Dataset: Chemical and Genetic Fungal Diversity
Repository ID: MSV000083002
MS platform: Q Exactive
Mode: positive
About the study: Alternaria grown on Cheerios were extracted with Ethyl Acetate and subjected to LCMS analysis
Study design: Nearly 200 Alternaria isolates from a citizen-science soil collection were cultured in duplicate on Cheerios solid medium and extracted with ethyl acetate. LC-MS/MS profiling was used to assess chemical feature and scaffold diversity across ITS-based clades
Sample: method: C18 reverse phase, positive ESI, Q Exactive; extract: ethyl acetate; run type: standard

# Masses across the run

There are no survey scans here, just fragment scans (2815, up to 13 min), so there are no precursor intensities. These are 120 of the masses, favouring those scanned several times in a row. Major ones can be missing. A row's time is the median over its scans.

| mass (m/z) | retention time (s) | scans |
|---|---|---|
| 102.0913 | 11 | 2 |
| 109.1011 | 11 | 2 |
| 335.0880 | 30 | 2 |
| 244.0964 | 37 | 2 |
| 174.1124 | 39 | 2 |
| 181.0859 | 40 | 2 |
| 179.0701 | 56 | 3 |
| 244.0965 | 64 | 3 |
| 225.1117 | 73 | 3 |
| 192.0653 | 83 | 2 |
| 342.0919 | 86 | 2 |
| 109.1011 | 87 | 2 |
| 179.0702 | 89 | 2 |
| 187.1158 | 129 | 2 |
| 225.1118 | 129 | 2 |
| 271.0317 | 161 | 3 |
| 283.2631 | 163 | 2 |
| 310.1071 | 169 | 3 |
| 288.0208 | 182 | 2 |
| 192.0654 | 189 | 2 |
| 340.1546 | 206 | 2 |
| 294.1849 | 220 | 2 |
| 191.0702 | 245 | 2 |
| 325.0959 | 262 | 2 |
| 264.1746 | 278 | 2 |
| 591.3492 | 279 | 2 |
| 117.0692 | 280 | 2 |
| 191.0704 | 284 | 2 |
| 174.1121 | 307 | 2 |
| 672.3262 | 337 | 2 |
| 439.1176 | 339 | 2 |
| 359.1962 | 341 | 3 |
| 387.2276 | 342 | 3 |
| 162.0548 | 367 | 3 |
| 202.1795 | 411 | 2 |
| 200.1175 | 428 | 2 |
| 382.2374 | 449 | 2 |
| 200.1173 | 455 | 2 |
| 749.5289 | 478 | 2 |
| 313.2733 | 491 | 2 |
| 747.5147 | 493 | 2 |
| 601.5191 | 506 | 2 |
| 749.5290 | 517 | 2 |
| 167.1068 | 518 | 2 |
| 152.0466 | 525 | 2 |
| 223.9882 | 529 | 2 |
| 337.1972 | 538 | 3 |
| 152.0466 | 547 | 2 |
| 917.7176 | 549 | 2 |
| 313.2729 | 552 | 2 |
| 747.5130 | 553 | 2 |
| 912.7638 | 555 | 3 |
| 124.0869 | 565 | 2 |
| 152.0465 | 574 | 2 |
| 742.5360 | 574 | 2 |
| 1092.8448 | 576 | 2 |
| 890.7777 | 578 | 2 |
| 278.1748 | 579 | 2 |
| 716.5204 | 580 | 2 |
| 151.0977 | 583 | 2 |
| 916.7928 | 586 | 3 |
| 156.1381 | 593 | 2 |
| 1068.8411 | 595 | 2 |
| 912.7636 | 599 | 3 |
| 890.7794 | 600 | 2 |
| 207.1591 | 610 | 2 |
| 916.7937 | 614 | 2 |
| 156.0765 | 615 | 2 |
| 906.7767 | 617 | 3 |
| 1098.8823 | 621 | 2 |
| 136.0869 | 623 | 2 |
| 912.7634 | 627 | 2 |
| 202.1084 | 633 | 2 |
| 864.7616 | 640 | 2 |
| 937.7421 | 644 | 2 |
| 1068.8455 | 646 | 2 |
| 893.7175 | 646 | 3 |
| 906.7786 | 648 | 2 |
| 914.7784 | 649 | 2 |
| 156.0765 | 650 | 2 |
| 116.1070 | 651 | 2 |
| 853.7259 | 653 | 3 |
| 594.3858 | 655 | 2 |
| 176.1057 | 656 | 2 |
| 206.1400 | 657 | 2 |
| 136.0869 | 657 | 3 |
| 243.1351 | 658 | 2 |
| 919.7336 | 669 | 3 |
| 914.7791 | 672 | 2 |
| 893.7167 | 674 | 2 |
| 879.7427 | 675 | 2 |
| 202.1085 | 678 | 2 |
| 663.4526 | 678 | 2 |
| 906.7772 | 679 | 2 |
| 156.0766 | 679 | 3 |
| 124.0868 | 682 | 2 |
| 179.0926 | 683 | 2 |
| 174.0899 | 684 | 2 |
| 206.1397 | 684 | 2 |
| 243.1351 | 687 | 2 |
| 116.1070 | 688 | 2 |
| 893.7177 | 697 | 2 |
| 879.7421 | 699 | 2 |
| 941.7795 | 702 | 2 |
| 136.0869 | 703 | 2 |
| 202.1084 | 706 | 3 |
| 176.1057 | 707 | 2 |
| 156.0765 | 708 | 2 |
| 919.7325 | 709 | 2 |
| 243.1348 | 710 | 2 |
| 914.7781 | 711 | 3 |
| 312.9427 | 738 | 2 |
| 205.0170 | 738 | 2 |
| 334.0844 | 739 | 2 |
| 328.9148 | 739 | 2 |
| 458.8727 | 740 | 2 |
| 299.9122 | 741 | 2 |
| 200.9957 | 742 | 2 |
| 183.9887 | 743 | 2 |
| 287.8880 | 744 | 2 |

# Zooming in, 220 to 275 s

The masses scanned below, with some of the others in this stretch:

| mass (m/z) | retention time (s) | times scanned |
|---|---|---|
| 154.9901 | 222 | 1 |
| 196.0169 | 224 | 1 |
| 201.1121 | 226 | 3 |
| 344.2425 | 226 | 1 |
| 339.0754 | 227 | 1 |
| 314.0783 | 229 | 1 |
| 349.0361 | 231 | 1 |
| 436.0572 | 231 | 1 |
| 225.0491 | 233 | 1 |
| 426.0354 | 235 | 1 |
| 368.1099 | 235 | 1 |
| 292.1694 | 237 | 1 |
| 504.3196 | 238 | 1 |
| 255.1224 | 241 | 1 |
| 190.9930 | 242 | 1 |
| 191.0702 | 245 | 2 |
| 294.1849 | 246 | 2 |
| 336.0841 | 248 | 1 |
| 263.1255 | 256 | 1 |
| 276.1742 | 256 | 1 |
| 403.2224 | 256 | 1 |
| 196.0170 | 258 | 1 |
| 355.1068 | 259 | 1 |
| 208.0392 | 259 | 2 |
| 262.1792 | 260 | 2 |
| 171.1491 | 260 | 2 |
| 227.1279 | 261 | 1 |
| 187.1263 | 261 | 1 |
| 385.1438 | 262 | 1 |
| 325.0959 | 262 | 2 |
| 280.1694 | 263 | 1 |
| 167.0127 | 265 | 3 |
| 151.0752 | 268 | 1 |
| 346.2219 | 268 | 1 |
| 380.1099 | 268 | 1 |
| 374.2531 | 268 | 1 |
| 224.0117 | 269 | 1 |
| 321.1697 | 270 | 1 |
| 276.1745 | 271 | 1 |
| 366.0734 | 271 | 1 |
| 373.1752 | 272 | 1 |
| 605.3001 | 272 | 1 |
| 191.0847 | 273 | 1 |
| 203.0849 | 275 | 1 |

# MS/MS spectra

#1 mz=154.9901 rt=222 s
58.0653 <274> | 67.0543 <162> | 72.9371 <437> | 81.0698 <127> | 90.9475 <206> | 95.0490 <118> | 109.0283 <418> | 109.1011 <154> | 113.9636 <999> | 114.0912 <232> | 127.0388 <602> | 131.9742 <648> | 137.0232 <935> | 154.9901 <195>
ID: Likely iron adduct ion: FeC4H7N2O+.

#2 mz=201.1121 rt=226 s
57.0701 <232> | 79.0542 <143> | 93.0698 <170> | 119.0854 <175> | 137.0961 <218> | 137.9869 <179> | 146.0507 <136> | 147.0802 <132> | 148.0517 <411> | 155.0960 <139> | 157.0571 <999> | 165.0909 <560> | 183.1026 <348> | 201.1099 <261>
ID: Assigned ions: 165.0909 C10H13O2+, 57.0701 C4H9+. Likely formula C10H16O4 ([M+H]+, ion C10H17O4+).

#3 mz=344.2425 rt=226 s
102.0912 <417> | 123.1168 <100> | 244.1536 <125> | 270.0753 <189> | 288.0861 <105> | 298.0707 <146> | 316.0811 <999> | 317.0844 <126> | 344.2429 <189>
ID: The ion is C18H34NO5+. A better scan would help confirm this. Much of the strong signal is not assigned to this ion.

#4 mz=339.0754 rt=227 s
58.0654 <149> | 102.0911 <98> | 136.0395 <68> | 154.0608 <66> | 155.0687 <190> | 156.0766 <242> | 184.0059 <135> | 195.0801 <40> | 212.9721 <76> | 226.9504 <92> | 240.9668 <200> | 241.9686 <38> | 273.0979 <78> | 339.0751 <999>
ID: Assigned ions: 273.0979 C13H13N4O3+, 184.0059 C7H6NO3S+, 156.0766 C6H10N3O2+, 154.0608 C6H8N3O2+, 136.0395 C7H6NO2+, 58.0654 C3H8N+. Likely formula C13H14N4O5S ([M+H]+, ion C13H15N4O5S+).
Chance of each structure for C13H14N4O5S [M+H]+:
COc1cc(NS(=O)(=O)c2ccc(NC=O)cc2)nc(OC)n1: 15%
COc1cc(OC)nc(NS(=O)(=O)c2ccc(NC=O)cc2)n1 (in silico): 11%
other: 74%

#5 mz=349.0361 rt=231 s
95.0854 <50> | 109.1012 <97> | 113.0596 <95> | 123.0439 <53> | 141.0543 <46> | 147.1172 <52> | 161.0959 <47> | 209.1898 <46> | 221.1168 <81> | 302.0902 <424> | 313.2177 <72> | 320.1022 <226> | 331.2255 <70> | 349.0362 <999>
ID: Fragments with one fitting formula: 147.1172 C11H15+, 123.0439 C7H7O2+, 113.0596 C6H9O2+, 109.1012 C8H13+, 95.0854 C7H11+.

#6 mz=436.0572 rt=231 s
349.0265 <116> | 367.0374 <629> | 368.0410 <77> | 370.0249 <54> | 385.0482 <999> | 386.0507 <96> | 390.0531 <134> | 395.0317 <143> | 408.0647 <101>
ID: Formula candidates: C12H22NO12S2+, score 0.40.

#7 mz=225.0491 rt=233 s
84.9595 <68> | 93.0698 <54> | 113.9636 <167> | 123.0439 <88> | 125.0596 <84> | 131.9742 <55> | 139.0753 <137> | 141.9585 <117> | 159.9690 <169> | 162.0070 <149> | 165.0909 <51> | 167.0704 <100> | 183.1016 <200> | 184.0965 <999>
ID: Fragments with one fitting formula: 125.0596 C7H9O2+, 123.0439 C7H7O2+.

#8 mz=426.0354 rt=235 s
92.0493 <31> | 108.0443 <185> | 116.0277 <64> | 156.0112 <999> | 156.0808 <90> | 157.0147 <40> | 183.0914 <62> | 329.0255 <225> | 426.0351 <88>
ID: Likely formula C15H15N5O4S3 ([M+H]+, ion C15H16N5O4S3+).
Chance of each structure for C15H15N5O4S3 [M+H]+:
Cc1nnc(NS(=O)(=O)c2ccc(NS(=O)(=O)c3ccc(N)cc3)cc2)s1 (in silico): 22%
other: 78%

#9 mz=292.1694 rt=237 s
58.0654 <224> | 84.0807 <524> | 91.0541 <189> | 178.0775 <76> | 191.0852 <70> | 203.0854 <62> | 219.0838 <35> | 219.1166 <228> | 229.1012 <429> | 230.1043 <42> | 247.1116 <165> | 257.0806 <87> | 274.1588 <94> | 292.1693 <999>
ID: Likely formula C20H21NO ([M+H]+, ion C20H22NO+).
Chance of each structure for C20H21NO [M+H]+:
CN(C)CCC=C1c2ccccc2C2OC2c2ccccc21: 24%
CN(C)CCC=C1c2ccccc2CC(=O)c2ccccc21 (in silico): 14%
other: 62%

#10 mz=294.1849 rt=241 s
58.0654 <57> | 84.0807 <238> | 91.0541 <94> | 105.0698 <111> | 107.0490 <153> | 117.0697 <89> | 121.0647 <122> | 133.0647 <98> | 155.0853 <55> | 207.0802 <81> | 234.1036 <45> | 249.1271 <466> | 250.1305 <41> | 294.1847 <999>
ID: Fragments: 249.1271 C18H17O+, 107.0490 C7H7O+, 84.0807 C5H10N+. Likely formula C20H23NO ([M+H]+, ion C20H24NO+). Class: Dibenzocycloheptenes.

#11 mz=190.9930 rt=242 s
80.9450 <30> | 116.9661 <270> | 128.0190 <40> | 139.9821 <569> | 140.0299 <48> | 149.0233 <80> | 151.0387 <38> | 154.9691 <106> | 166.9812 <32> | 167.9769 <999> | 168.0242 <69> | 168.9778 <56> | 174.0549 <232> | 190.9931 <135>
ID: Likely inorganic or metal-containing ion.

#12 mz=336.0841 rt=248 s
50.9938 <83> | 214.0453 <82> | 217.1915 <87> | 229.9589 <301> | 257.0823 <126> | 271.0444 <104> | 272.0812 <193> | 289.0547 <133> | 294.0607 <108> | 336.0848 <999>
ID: The ion is C17H15NNaO5+. This ion alone may not settle the call.

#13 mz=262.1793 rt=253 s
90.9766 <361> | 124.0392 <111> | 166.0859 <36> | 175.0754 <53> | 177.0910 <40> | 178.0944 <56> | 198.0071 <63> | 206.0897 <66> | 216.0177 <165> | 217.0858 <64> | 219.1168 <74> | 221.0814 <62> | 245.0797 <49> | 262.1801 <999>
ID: The ion is C16H24NO2+. A better scan would help confirm this.

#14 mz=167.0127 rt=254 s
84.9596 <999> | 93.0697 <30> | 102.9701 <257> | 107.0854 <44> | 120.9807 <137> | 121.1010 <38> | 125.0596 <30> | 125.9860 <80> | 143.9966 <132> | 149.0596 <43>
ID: Likely inorganic or metal-containing ion.

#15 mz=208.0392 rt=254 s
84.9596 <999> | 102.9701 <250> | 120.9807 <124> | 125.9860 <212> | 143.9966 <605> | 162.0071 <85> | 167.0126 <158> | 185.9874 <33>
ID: Likely calcium adduct ion: CaC7H10N3O2+.

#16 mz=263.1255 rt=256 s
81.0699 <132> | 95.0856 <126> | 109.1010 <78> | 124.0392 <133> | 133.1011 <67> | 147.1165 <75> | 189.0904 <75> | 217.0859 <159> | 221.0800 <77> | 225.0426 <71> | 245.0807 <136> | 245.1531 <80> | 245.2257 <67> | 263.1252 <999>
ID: The ion is C13H20NaO4+. This ion alone may not settle the call.

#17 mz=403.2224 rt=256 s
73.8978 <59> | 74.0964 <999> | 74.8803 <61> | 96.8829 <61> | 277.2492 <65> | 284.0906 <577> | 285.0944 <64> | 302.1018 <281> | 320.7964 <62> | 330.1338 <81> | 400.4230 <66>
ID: Tentative composition C22H31N2O5+.

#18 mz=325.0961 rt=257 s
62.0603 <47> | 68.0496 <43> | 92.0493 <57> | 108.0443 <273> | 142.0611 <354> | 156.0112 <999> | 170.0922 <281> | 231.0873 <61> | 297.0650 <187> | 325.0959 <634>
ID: Assigned product ions: 170.0922 C7H12N3O2+, 156.0112 C6H6NO2S+, 142.0611 C5H8N3O2+, 108.0443 C6H6NO+. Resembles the [M+H]+ spectrum of sulfacytine (CCn1ccc(NS(=O)(=O)c2ccc(N)cc2)nc1=O, m/z 295.0859); the precursor differs by +CH2O. That gives C13H16N4O4S ([M+H]+). The scaffold is a hypothesis.

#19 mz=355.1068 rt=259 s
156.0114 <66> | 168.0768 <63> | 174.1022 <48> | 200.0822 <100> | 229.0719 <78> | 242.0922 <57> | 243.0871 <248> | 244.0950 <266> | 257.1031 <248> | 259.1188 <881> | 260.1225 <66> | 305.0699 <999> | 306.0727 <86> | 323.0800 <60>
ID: Likely formula C14H18N4O5S ([M+H]+, ion C14H19N4O5S+).

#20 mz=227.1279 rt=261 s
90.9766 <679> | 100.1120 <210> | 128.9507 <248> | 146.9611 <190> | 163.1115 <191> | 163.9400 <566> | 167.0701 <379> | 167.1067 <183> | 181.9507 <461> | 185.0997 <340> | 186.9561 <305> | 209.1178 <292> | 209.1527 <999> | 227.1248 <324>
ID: The ion is C12H19O4+. A better scan would help confirm this. Much of the strong signal is not assigned to this ion.

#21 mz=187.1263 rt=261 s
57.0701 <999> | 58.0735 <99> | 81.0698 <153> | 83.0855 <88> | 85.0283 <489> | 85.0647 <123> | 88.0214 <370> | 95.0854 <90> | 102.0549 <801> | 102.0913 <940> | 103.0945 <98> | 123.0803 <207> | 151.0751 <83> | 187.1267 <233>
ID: Fragments with one fitting formula: 95.0854 C7H11+, 83.0855 C6H11+, 81.0698 C6H9+, 57.0701 C4H9+.

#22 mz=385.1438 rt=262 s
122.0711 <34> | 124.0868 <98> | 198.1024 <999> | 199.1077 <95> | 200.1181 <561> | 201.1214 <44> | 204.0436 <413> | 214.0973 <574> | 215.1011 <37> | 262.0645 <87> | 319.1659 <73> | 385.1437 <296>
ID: Likely formula C18H20N6O2S ([M+H]+, ion C18H21N6O2S+). Class: Benzene and substituted derivatives.
Chance of each structure for C18H20N6O2S [M+H]+:
Cc1cc(C)nc(Nc2ccc(S(=O)(=O)Nc3nc(C)cc(C)n3)cc2)n1 (in silico): 23%
other: 77%

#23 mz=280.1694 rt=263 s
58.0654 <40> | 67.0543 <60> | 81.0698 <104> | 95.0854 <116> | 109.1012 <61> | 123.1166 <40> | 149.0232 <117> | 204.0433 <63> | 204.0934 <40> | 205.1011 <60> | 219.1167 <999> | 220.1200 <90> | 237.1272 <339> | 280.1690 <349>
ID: The ion is C19H22NO+.

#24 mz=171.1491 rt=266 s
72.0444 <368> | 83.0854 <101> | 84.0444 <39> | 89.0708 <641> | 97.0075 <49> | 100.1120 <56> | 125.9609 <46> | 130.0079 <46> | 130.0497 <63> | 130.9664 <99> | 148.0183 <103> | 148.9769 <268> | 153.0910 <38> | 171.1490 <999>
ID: Assigned product ions: 89.0708 C3H9N2O+, 72.0444 C3H6NO+. [M+H]+ of C9H18N2O; a weak lead is 3-Cyclohexyl-1,1-dimethylurea, CN(C)C(=O)NC1CCCCC1 or something close to it.
Chance of each structure for C9H18N2O [M+H]+:
3-Cyclohexyl-1,1-dimethylurea, CN(C)C(=O)NC1CCCCC1: 48%
other: 52%

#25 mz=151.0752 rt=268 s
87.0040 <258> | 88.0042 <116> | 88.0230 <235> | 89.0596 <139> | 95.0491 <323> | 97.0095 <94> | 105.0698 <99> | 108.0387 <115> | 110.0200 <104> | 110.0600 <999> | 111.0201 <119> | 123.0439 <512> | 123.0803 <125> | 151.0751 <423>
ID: Assigned ions: 123.0803 C8H11O+, 123.0439 C7H7O2+, 95.0491 C6H7O+. The ion is C9H11O2+. Much of the strong signal is not assigned to this ion.

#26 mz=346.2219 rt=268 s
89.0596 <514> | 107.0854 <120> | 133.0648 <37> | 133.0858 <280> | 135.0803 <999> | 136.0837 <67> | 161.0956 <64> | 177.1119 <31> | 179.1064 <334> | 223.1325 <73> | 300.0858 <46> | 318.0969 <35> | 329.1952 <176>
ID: [M+NH4]+ of C17H28O6; a weak lead is Cc1ccc(OCCOCCOCCOCCOCCO)cc1 or something close to it.
Chance of each structure for C17H28O6 [M+NH4]+:
Cc1ccc(OCCOCCOCCOCCOCCO)cc1: 33%
Cc1cccc(OCCOCCOCCOCCOCCO)c1 (in silico): 4%
Cc1ccccc1OCCOCCOCCOCCOCCO (in silico): 3%
other: 60%

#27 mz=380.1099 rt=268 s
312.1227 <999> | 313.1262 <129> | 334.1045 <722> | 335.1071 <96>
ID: Tentative composition C19H19NNaO6+. This ion alone may not settle the call.

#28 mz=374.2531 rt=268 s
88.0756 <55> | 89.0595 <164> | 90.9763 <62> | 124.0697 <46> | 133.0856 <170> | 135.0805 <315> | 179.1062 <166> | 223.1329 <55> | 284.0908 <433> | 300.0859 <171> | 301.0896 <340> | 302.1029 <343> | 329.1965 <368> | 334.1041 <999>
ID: The ion is C19H36NO6+. A better scan would help confirm this. Much of the strong signal is not assigned to this ion.

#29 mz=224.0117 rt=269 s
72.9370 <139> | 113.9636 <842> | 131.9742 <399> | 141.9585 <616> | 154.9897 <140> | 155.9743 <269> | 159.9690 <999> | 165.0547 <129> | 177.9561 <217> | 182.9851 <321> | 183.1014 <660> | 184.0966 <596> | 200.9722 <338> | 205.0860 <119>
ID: Likely iron adduct ion: FeC7H10N3O2+.

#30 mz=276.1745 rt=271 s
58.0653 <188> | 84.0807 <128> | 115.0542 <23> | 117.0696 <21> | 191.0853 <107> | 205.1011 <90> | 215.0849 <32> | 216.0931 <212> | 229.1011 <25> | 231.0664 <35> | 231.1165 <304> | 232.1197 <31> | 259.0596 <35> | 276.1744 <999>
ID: Assigned product ions: 231.1165 C18H15+, 84.0807 C5H10N+, 58.0653 C3H8N+. [M+H]+ of C20H21N, probably cyclobenzaprine, CN(C)CCC=C1c2ccccc2C=Cc2ccccc21.
Chance of each structure for C20H21N [M+H]+:
cyclobenzaprine, CN(C)CCC=C1c2ccccc2C=Cc2ccccc21: 74%
other: 26%

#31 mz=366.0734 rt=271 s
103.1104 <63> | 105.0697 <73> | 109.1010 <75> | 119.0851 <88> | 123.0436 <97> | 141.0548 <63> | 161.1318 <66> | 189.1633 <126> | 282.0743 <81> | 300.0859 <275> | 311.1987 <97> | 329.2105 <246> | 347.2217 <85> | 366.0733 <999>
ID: Assigned ions: 300.0859 C16H14NO5+, 141.0548 C7H9O3+, 123.0436 C7H7O2+, 119.0851 C9H11+, 109.1010 C8H13+, 105.0697 C8H9+. Tentative composition C18H17KNO5+.

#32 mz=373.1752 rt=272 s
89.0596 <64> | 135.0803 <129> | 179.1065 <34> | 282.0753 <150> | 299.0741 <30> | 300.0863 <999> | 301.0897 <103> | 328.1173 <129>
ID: Tentative composition C20H25N2O5+. This ion alone may not settle the call.

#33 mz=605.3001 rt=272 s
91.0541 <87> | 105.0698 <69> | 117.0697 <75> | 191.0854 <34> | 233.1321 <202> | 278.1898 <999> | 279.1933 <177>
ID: Formula candidates: C30H45N4O7S+, score 0.10. Fragments with one fitting formula: 117.0697 C9H9+, 105.0698 C8H9+, 91.0541 C7H7+.

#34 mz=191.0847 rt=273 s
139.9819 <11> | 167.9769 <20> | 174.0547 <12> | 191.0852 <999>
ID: Tentative composition C15H11+. Possibly formed in the source.

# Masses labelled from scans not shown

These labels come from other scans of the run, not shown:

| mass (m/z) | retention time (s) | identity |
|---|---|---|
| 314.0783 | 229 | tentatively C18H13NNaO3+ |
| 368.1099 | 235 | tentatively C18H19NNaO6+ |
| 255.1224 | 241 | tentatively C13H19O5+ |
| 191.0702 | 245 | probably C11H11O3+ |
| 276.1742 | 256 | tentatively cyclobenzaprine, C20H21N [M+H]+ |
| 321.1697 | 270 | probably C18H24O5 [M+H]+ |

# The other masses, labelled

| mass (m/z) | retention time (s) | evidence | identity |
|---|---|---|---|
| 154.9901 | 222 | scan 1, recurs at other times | probably an iron adduct ion (perhaps background, or a peak's tail) |
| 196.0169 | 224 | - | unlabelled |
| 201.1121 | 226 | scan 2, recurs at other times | probably C10H16O4 [M+H]+ (perhaps background, or a peak's tail) |
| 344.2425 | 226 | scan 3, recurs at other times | probably C18H34NO5+ (the spectrum may be mixed) (perhaps background, or a peak's tail) |
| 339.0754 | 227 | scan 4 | probably C13H14N4O5S [M+H]+ |
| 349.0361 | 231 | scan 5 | unlabelled |
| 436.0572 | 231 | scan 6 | unlabelled |
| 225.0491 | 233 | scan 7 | unlabelled |
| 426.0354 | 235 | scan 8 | probably C15H15N5O4S3 [M+H]+ |
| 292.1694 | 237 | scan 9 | probably C20H21NO [M+H]+ |
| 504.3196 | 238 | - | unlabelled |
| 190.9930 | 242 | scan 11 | probably an inorganic or metal-containing ion |
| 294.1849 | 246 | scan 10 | probably C20H23NO [M+H]+ |
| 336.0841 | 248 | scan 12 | probably C17H15NNaO5+ |
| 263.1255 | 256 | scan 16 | probably C13H20NaO4+ |
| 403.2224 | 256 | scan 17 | tentatively C22H31N2O5+ |
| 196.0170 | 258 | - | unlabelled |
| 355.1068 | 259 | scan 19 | probably C14H18N4O5S [M+H]+ |
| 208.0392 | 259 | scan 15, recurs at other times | probably a calcium adduct ion (perhaps background, or a peak's tail) |
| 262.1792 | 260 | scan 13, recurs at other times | probably C16H24NO2+ (perhaps background, or a peak's tail) |
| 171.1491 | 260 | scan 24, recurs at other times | tentatively 3-Cyclohexyl-1,1-dimethylurea or an isomer, C9H18N2O [M+H]+ (perhaps background, or a peak's tail) |
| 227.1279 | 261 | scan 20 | probably C12H19O4+ (the spectrum may be mixed) |
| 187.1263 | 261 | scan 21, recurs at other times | unlabelled (perhaps background, or a peak's tail) |
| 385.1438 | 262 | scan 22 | probably C18H20N6O2S [M+H]+ |
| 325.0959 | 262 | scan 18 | probably C13H16N4O4S [M+H]+ |
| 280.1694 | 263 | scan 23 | C19H22NO+ |
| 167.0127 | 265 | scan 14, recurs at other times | probably an inorganic or metal-containing ion (perhaps background, or a peak's tail) |
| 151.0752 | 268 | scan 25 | probably C9H11O2+ (the spectrum may be mixed) |
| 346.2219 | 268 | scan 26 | tentatively Cc1ccc(OCCOCCOCCOCCOCCO)cc1 or an isomer, C17H28O6 [M+NH4]+, usually a lab contaminant |
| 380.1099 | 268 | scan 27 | tentatively C19H19NNaO6+ |
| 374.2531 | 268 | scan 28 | probably C19H36NO6+ (the spectrum may be mixed) |
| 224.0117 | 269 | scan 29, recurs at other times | probably an iron adduct ion (perhaps background, or a peak's tail) |
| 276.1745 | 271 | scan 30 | likely cyclobenzaprine, C20H21N [M+H]+ |
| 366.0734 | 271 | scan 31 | tentatively C18H17KNO5+ |
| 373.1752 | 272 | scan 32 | tentatively C20H25N2O5+ |
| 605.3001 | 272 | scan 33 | unlabelled |
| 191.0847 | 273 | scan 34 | tentatively C15H11+ |
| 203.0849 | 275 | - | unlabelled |